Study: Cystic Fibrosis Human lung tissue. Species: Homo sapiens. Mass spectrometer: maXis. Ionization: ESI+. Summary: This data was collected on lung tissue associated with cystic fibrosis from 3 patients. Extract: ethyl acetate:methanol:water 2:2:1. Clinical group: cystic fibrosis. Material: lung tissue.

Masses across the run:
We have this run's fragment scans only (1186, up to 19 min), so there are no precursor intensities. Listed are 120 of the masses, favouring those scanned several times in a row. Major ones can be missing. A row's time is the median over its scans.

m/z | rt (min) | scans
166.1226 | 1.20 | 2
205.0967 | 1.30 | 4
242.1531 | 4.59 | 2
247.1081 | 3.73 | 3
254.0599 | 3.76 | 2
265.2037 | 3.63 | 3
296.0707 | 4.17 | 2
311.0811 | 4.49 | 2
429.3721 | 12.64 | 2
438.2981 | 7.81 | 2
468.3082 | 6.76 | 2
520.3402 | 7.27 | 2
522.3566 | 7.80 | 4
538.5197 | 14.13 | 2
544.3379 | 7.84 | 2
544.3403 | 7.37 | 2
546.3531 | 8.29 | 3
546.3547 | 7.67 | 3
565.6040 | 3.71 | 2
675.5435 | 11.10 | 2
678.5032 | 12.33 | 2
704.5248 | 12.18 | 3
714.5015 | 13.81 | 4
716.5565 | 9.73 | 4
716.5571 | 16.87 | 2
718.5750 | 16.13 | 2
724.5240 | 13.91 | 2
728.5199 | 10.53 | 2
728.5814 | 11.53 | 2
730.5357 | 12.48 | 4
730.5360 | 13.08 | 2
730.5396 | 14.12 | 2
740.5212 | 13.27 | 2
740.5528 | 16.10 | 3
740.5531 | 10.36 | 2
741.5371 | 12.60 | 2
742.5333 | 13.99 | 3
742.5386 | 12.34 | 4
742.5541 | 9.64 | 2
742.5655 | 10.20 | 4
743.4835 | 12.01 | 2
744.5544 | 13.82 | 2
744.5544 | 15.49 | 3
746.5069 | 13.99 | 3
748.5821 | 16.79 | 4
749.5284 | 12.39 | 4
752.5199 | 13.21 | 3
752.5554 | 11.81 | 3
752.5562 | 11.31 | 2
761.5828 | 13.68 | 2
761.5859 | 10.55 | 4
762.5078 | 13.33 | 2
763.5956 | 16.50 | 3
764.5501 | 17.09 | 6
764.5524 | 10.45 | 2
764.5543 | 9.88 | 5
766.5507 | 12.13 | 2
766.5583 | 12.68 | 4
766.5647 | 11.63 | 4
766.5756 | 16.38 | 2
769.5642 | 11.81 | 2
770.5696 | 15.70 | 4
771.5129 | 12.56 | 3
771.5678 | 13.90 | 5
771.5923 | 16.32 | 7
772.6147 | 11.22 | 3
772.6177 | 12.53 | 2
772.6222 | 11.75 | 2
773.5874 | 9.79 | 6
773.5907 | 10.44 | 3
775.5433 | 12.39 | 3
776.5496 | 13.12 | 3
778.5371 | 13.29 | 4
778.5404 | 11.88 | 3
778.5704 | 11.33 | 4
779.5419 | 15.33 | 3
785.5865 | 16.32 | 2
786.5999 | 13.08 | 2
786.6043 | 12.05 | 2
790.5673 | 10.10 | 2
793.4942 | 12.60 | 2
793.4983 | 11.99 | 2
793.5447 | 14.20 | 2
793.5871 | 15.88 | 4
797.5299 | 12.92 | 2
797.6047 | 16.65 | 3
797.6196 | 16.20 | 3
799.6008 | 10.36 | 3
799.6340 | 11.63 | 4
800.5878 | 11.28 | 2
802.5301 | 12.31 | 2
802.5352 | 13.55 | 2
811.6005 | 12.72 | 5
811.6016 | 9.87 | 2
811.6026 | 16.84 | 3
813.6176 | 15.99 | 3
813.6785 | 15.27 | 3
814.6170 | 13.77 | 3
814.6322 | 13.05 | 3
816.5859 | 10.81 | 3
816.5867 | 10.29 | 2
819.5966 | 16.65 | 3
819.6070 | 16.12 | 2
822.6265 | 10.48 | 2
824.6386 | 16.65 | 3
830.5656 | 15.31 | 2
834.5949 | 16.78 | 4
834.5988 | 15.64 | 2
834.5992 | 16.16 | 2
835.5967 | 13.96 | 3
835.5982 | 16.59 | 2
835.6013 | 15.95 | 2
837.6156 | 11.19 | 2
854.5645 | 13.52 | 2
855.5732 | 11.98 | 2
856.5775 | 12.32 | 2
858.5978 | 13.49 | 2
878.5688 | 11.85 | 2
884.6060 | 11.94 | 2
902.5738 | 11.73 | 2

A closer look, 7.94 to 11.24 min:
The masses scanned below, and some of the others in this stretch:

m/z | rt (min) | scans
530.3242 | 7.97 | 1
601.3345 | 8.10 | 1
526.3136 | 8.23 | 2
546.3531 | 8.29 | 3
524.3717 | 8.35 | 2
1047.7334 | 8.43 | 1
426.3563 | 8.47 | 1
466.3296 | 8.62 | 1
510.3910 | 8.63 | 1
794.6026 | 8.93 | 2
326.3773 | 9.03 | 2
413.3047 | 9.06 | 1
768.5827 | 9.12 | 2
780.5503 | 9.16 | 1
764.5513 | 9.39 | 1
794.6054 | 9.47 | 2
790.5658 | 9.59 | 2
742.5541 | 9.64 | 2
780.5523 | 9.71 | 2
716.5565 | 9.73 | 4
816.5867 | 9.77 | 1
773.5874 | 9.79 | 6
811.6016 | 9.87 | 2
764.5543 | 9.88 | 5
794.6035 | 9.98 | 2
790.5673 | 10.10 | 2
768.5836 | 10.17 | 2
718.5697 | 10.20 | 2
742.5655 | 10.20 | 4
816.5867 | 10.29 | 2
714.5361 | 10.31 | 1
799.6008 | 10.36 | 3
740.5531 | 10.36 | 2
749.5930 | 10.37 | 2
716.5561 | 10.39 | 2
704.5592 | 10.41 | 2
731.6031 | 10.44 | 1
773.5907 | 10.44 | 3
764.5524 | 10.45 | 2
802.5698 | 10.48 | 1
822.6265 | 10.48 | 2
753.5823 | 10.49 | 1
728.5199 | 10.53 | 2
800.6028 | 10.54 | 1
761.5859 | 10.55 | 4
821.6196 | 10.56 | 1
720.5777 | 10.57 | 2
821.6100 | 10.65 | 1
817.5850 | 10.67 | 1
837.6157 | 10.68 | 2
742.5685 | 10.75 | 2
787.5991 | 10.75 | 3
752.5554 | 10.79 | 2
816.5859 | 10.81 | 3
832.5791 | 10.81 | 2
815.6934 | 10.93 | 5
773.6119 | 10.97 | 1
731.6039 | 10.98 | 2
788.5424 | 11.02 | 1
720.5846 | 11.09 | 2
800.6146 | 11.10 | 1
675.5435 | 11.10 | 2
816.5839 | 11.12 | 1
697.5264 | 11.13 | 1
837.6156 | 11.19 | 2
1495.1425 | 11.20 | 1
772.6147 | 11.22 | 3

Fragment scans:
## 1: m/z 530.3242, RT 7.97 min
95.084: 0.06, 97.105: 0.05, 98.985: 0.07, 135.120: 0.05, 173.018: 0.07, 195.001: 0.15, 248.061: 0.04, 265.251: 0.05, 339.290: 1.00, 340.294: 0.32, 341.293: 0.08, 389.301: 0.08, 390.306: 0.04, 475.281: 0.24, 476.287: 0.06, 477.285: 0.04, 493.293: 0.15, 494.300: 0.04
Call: A weak lead: LPE 22:4, C27H48NO7P, [M+H]+.
Peaks: 475.281 C24H44O7P+ (C3H5N lost); 339.290 C21H39O3+; 265.251 C18H33O+; 98.985 H4O4P+

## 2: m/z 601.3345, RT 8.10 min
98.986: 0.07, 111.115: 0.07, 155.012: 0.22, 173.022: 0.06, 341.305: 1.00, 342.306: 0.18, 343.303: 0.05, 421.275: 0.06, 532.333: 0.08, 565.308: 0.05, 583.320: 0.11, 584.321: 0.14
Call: Probably LPI 18:0, C27H53O12P, as [M+H]+.
Peaks: 583.320 C27H52O11P+ (H2O lost); 421.275 C21H42O6P+; 343.303 C24H39O+; 341.305 C21H41O3+; 111.115 C8H15+

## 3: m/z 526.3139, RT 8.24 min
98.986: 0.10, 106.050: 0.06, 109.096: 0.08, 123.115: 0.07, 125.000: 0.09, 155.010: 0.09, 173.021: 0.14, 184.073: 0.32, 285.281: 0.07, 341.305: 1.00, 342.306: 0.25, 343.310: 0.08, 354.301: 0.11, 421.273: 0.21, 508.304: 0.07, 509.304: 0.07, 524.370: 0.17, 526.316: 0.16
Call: A weak lead: LPS 18:0, C24H48NO9P, [M+H]+.
Peaks: 526.316 C24H49NO9P+ precursor; 508.304 C24H47NO8P+ (H2O lost); 421.273 C21H42O6P+; 354.301 C21H40NO3+; 341.305 C21H41O3+; 285.281 C18H37O2+; 173.021 C3H10O6P+; 155.010 C3H8O5P+; 106.050 C3H8NO3+

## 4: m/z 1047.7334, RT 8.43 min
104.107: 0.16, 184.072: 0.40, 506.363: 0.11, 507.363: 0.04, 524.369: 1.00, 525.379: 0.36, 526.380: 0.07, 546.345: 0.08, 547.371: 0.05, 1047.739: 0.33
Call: The ion is C52H109N2O14P2+. Some main peaks are unassigned, so the spectrum may be mixed.

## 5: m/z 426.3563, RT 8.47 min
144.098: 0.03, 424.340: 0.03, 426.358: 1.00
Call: Tentative composition C25H48NO4+. A better scan would help confirm this.

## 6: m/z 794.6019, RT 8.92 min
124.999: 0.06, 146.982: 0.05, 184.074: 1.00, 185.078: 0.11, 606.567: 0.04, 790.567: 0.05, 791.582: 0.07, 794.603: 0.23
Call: Tentative composition C46H85NO7P+. Likely class: Glycerophospholipids.

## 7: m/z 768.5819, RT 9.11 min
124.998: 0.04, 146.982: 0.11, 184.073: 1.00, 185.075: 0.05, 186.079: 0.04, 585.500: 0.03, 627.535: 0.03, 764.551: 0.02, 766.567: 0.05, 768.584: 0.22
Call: The ion is C44H83NO7P+. Likely class: Glycerophospholipids.

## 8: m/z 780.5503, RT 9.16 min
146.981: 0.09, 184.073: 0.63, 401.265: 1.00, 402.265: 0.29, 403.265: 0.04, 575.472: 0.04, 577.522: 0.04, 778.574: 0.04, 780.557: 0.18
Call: Tentative composition C44H79NO8P+. A better scan would help confirm this.

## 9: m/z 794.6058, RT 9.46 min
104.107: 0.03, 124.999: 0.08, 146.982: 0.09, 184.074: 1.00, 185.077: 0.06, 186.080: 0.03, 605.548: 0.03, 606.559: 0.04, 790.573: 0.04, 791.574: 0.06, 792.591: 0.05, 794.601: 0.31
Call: Tentative composition C46H85NO7P+. Likely class: Glycerophospholipids.

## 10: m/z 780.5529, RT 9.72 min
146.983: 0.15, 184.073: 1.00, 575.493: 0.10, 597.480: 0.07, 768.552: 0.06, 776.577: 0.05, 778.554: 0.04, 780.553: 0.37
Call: Tentative composition C42H80NNaO8P+. Likely class: Glycerophospholipids.

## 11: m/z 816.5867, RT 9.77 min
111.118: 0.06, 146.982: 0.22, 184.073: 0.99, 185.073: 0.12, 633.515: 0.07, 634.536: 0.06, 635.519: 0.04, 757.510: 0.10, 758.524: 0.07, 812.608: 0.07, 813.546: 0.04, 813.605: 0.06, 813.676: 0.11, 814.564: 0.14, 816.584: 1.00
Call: Tentative composition C46H84NNaO7P+. Likely class: Glycerophospholipids.
Peaks: 816.584 C46H84NNaO7P+ precursor; 757.510 C43H75NaO7P+ (C3H9N lost); 111.118 C8H15+

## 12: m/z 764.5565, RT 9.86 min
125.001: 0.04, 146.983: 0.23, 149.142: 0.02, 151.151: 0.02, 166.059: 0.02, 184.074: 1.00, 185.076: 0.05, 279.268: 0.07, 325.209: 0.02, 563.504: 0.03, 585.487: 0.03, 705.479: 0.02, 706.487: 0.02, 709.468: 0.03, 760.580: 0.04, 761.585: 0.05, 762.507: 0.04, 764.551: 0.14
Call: Tentative composition C42H80NNaO7P+.

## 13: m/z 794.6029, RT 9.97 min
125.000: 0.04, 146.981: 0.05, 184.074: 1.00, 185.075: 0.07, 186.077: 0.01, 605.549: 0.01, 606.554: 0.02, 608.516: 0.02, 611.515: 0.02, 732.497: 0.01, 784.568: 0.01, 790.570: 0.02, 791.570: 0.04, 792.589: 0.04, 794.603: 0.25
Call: Tentative composition C46H85NO7P+. Likely class: Glycerophospholipids.

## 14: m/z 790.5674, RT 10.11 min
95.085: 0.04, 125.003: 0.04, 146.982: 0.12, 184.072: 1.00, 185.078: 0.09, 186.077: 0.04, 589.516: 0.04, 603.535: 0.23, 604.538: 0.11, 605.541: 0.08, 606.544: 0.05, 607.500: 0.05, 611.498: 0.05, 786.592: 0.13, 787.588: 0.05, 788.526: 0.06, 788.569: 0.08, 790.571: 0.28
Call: Likely formula C42H80NO10P ([M+H]+, ion C42H81NO10P+). Likely class: Glycerophospholipids. A better scan would help confirm this.
Peaks: 606.544 C38H72NO4+; 603.535 C39H71O4+; 95.085 C7H11+

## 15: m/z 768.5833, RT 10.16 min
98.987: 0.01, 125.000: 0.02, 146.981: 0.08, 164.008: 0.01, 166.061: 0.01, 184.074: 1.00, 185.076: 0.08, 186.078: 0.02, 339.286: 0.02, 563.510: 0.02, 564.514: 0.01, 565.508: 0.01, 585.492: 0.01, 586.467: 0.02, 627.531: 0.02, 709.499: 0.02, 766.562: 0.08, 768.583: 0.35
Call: The ion is C44H83NO7P+. Likely class: Glycerophospholipids. A better scan would help confirm this.

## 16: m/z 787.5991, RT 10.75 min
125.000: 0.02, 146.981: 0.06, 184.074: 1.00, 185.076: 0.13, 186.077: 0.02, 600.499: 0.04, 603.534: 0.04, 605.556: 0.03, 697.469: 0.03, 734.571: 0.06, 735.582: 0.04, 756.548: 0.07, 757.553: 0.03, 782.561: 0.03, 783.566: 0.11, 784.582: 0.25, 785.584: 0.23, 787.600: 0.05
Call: Tentative composition C44H85NO8P+. Likely class: Glycerophospholipids. What was isolated is the M+1 isotope of that ion.

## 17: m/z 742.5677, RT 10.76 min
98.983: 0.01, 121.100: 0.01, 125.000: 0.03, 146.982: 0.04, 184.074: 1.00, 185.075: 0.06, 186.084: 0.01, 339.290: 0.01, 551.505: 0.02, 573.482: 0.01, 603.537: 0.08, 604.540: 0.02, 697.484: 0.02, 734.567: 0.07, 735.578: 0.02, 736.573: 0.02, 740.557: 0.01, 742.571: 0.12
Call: Tentative composition C42H81NO7P+. A better scan would help confirm this.
Peaks: 742.571 C42H81NO7P+ precursor; 603.537 C39H71O4+

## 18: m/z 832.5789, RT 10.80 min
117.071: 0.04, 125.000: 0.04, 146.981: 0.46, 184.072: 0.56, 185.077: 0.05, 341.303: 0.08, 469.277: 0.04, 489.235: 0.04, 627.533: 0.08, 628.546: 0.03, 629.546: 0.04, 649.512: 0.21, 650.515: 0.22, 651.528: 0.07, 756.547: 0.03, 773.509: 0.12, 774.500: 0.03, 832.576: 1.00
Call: Tentative composition C46H84NNaO8P+. Likely class: Glycerophospholipids.
Peaks: 832.576 C46H84NNaO8P+ precursor; 774.500 C42H74NNaO8P+ (C4H10 lost); 773.509 C43H75NaO8P+ (C3H9N lost); 489.235 C25H39NaO6P+; 341.303 C21H41O3+; 117.071 C9H9+

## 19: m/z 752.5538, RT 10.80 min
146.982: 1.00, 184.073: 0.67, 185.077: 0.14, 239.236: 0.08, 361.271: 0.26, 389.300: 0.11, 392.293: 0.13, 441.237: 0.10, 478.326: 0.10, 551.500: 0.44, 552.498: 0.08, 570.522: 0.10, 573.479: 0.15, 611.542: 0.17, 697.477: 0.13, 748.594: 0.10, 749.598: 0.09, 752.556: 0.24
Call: Tentative composition C43H79NO7P+.
Peaks: 752.556 C43H79NO7P+ precursor; 611.542 C41H71O3+; 552.498 C34H66NO4+; 478.326 C24H49NO6P+; 441.237 C23H38O6P+; 361.271 C23H37O3+; 239.236 C16H31O+

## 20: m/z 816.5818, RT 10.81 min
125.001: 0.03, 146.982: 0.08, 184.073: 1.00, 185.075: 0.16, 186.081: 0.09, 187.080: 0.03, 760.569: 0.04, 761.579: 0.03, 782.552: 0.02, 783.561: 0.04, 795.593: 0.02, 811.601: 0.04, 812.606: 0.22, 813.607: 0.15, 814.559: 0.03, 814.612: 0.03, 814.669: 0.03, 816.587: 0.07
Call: Tentative composition C46H84NNaO7P+. A better scan would help confirm this.

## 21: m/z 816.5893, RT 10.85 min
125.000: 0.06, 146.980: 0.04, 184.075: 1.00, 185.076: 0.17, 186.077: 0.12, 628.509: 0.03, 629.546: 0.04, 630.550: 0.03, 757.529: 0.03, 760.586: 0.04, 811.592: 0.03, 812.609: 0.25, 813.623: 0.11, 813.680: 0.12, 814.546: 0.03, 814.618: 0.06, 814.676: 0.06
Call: Tentative composition C46H84NNaO7P+. Likely class: Glycerophospholipids. A better scan would help confirm this.

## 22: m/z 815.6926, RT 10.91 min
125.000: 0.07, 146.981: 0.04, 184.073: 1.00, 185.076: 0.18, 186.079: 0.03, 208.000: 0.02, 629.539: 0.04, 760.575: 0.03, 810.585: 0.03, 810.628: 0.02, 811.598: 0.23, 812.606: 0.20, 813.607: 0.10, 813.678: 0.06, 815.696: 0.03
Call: A weak lead: SM 42:2;O2, C47H93N2O6P, [M+H]+. What was isolated is the M+2 isotope of that ion.

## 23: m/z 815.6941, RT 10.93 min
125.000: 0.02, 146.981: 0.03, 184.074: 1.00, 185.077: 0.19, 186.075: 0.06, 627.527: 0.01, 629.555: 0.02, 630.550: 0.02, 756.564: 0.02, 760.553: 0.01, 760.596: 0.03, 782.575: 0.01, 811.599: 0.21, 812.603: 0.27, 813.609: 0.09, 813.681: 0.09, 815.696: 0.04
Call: A weak lead: SM 42:2;O2, C47H93N2O6P, [M+H]+. What was isolated is the M+2 isotope of that ion.

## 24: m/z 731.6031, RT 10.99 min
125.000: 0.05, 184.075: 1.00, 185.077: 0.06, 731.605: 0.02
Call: The ion is C41H84N2O6P+. Likely class: Sphingolipids. A better scan would help confirm this.

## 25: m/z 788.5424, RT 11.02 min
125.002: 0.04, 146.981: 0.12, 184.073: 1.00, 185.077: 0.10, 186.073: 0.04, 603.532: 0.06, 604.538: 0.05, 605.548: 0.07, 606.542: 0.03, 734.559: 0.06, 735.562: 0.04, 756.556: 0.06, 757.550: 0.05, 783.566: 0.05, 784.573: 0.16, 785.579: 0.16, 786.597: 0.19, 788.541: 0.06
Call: A weak lead: PC 34:3;O2, C42H78NO10P, [M+H]+.
Peaks: 788.541 C42H79NO10P+ precursor; 604.538 C35H75NO4P+

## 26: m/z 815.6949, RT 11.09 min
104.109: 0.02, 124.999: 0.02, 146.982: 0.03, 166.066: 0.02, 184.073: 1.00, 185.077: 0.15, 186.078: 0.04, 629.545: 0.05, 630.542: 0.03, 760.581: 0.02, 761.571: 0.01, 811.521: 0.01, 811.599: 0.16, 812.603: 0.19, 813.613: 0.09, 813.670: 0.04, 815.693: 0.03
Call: A weak lead: SM 42:2;O2, C47H93N2O6P, [M+H]+. What was isolated is the M+2 isotope of that ion.

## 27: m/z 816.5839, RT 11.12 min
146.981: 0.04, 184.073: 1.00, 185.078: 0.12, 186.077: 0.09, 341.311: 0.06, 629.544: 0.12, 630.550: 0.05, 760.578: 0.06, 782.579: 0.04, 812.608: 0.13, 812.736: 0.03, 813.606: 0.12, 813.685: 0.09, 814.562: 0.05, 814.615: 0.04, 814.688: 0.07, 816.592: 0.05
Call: Tentative composition C46H84NNaO7P+. A better scan would help confirm this.

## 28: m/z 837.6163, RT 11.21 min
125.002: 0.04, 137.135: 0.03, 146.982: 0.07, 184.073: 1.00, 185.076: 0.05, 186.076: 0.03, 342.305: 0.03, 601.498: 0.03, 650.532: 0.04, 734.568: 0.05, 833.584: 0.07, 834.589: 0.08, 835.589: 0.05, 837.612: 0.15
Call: Tentative composition C47H86N2O8P+. This ion alone may not settle the call.

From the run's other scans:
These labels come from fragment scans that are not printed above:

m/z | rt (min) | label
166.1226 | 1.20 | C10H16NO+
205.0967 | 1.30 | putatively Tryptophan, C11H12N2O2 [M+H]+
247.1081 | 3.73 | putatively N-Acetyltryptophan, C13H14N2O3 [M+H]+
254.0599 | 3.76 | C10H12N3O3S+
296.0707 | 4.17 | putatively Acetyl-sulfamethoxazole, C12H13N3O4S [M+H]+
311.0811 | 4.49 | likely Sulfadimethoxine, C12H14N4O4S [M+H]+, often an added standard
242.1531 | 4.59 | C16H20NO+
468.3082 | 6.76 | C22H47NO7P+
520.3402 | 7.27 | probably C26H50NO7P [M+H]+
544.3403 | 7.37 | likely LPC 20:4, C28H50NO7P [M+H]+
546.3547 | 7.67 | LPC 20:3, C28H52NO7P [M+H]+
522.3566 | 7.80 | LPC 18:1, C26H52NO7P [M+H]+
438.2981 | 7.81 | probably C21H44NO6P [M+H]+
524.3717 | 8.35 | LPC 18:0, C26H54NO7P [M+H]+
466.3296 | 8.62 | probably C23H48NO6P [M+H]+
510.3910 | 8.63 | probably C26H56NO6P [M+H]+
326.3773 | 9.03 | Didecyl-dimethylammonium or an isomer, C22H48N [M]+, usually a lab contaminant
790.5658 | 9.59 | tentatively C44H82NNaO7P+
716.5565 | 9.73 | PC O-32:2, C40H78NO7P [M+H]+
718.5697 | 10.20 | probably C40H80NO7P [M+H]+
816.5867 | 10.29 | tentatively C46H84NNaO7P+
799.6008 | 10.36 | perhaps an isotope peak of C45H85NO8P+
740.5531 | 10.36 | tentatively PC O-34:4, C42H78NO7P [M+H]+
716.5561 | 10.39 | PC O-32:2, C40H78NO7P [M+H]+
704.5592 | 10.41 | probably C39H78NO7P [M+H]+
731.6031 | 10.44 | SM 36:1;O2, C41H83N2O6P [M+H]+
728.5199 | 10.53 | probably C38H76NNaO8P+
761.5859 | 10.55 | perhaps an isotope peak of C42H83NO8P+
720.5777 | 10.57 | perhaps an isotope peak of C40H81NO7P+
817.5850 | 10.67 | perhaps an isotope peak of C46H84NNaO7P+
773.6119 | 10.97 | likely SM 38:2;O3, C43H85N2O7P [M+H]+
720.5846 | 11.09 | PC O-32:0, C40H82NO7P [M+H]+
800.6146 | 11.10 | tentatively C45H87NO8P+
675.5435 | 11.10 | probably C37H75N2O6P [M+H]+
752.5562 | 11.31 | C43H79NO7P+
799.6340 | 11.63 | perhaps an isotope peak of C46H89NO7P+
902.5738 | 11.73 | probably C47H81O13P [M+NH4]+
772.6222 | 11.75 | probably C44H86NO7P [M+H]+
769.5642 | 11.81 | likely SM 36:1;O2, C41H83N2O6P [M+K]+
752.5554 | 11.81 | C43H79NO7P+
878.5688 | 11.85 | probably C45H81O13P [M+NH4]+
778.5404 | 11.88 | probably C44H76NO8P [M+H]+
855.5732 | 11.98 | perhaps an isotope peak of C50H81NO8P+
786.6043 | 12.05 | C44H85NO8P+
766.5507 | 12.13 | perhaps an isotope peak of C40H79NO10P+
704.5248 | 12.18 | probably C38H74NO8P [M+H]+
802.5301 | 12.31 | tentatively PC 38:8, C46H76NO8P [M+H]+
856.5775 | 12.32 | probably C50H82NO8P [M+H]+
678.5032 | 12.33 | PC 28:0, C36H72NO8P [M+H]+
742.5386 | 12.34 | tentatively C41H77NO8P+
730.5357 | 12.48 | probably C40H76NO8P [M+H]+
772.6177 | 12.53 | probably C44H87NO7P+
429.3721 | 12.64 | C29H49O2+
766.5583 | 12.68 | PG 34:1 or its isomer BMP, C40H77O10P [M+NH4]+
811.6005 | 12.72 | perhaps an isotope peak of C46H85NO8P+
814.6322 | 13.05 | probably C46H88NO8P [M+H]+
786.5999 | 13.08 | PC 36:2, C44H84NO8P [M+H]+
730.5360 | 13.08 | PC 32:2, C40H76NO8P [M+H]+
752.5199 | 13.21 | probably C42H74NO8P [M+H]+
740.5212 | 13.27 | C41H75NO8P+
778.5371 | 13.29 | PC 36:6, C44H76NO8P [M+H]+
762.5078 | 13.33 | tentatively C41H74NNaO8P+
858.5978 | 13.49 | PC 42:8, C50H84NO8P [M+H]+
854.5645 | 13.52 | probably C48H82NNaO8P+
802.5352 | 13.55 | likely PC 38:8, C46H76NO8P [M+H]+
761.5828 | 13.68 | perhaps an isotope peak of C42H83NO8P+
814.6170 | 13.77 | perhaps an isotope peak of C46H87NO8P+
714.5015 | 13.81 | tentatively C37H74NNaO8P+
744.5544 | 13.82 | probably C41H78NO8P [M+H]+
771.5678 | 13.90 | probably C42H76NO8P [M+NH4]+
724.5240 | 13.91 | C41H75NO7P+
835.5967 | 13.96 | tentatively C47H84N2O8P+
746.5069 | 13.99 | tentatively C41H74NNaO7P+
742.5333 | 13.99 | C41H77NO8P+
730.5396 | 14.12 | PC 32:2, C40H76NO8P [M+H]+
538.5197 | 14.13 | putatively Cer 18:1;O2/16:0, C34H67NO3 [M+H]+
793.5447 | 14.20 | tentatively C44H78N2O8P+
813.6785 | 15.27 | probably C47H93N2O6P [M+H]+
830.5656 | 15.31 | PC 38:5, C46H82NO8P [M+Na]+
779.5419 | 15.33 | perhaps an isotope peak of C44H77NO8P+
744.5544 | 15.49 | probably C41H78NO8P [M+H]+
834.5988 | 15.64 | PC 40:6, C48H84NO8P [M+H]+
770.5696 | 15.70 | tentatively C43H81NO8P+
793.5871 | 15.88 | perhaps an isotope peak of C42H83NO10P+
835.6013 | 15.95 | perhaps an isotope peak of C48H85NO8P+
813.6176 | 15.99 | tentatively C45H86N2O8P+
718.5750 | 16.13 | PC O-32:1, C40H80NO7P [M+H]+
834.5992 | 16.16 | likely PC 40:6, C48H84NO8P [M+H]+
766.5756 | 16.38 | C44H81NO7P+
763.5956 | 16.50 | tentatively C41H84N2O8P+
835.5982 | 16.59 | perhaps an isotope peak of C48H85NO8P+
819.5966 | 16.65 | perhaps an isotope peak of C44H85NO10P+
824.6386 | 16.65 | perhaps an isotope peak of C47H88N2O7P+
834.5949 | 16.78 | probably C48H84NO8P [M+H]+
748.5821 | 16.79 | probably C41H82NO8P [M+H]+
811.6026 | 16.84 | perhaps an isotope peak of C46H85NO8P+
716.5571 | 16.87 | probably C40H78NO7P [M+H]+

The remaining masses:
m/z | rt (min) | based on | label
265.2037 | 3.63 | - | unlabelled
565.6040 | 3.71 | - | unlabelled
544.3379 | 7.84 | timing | probably [M+Na]+ of the molecule that gives 522.3566 (LPC 18:1)
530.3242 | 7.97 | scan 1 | tentatively LPE 22:4, C27H48NO7P [M+H]+
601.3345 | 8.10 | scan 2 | likely LPI 18:0, C27H53O12P [M+H]+
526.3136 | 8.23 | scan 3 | tentatively LPS 18:0, C24H48NO9P [M+H]+
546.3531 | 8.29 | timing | probably [M+Na]+ of the molecule that gives 524.3717 (LPC 18:0)
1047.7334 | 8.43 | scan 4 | probably C52H109N2O14P2+ (the spectrum may be mixed)
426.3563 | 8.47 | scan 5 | tentatively C25H48NO4+
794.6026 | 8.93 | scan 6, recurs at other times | tentatively C46H85NO7P+ (perhaps background, or a peak's tail)
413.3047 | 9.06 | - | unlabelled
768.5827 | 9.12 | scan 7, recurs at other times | C44H83NO7P+ (perhaps background, or a peak's tail)
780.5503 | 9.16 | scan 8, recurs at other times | tentatively C44H79NO8P+ (perhaps background, or a peak's tail)
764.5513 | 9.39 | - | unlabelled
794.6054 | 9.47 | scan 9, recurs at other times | tentatively C46H85NO7P+ (perhaps background, or a peak's tail)
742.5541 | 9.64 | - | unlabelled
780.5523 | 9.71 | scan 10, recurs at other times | tentatively C42H80NNaO8P+ (perhaps background, or a peak's tail)
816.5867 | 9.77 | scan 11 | tentatively C46H84NNaO7P+
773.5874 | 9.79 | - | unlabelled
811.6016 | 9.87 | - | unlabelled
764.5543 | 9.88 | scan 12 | tentatively C42H80NNaO7P+
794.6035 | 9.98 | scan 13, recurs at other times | tentatively C46H85NO7P+ (perhaps background, or a peak's tail)
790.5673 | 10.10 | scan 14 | probably C42H80NO10P [M+H]+
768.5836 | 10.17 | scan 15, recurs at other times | probably C44H83NO7P+ (perhaps background, or a peak's tail)
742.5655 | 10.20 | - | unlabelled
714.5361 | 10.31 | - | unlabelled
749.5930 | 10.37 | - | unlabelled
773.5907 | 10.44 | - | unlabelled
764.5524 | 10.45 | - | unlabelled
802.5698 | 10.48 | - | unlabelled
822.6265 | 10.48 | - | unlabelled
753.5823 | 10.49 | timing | probably [M+Na]+ of the molecule that gives 731.6031 (SM 36:1;O2)
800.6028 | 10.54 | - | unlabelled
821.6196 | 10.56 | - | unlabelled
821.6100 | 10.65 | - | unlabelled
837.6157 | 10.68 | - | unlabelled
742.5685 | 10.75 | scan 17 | tentatively C42H81NO7P+
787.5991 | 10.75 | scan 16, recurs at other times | perhaps an isotope peak of C44H85NO8P+ (perhaps background, or a peak's tail)
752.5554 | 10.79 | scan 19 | tentatively C43H79NO7P+
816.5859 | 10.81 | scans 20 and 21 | tentatively C46H84NNaO7P+
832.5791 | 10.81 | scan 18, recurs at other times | tentatively C46H84NNaO8P+ (perhaps background, or a peak's tail)
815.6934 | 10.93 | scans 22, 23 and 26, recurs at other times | perhaps an isotope peak of C47H94N2O6P+ (perhaps background, or a peak's tail)
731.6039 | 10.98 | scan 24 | probably C41H84N2O6P+
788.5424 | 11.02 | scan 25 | tentatively PC 34:3;O2, C42H78NO10P [M+H]+
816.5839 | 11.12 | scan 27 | tentatively C46H84NNaO7P+
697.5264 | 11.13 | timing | probably [M+Na]+ of the molecule that gives 675.5435 (C37H75N2O6P)
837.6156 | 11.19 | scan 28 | tentatively C47H86N2O8P+
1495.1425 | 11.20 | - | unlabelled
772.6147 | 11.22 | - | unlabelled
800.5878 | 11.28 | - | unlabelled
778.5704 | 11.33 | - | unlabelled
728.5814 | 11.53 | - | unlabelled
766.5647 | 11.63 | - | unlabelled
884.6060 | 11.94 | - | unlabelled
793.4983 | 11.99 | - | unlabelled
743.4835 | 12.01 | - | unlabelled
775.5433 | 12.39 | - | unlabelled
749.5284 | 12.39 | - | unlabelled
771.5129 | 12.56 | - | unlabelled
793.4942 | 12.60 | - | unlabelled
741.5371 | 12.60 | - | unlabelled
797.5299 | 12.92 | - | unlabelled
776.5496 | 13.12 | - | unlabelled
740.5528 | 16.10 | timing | probably [M+Na]+ of the molecule that gives 718.5750 (PC O-32:1)
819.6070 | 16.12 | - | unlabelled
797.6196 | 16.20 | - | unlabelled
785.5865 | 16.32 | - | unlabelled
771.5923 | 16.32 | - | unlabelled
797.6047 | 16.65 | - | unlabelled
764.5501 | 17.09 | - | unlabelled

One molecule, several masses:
- At 7.80 min, 2 masses probably come from one molecule, LPC 18:1 (C26H52NO7P): 522.3566 [M+H]+ and 544.3379 [M+Na]+.
- At 8.35 min, 2 masses probably come from one molecule, LPC 18:0 (C26H54NO7P): 524.3717 [M+H]+ and 546.3531 [M+Na]+.
- At 10.44 min, 2 masses probably come from one molecule, SM 36:1;O2 (C41H83N2O6P): 731.6031 [M+H]+ and 753.5823 [M+Na]+.
- At 11.10 min, 2 masses probably come from one molecule, C37H75N2O6P: 675.5435 [M+H]+ and 697.5264 [M+Na]+.
- At 16.13 min, 2 masses probably come from one molecule, PC O-32:1 (C40H80NO7P): 718.5750 [M+H]+ and 740.5528 [M+Na]+.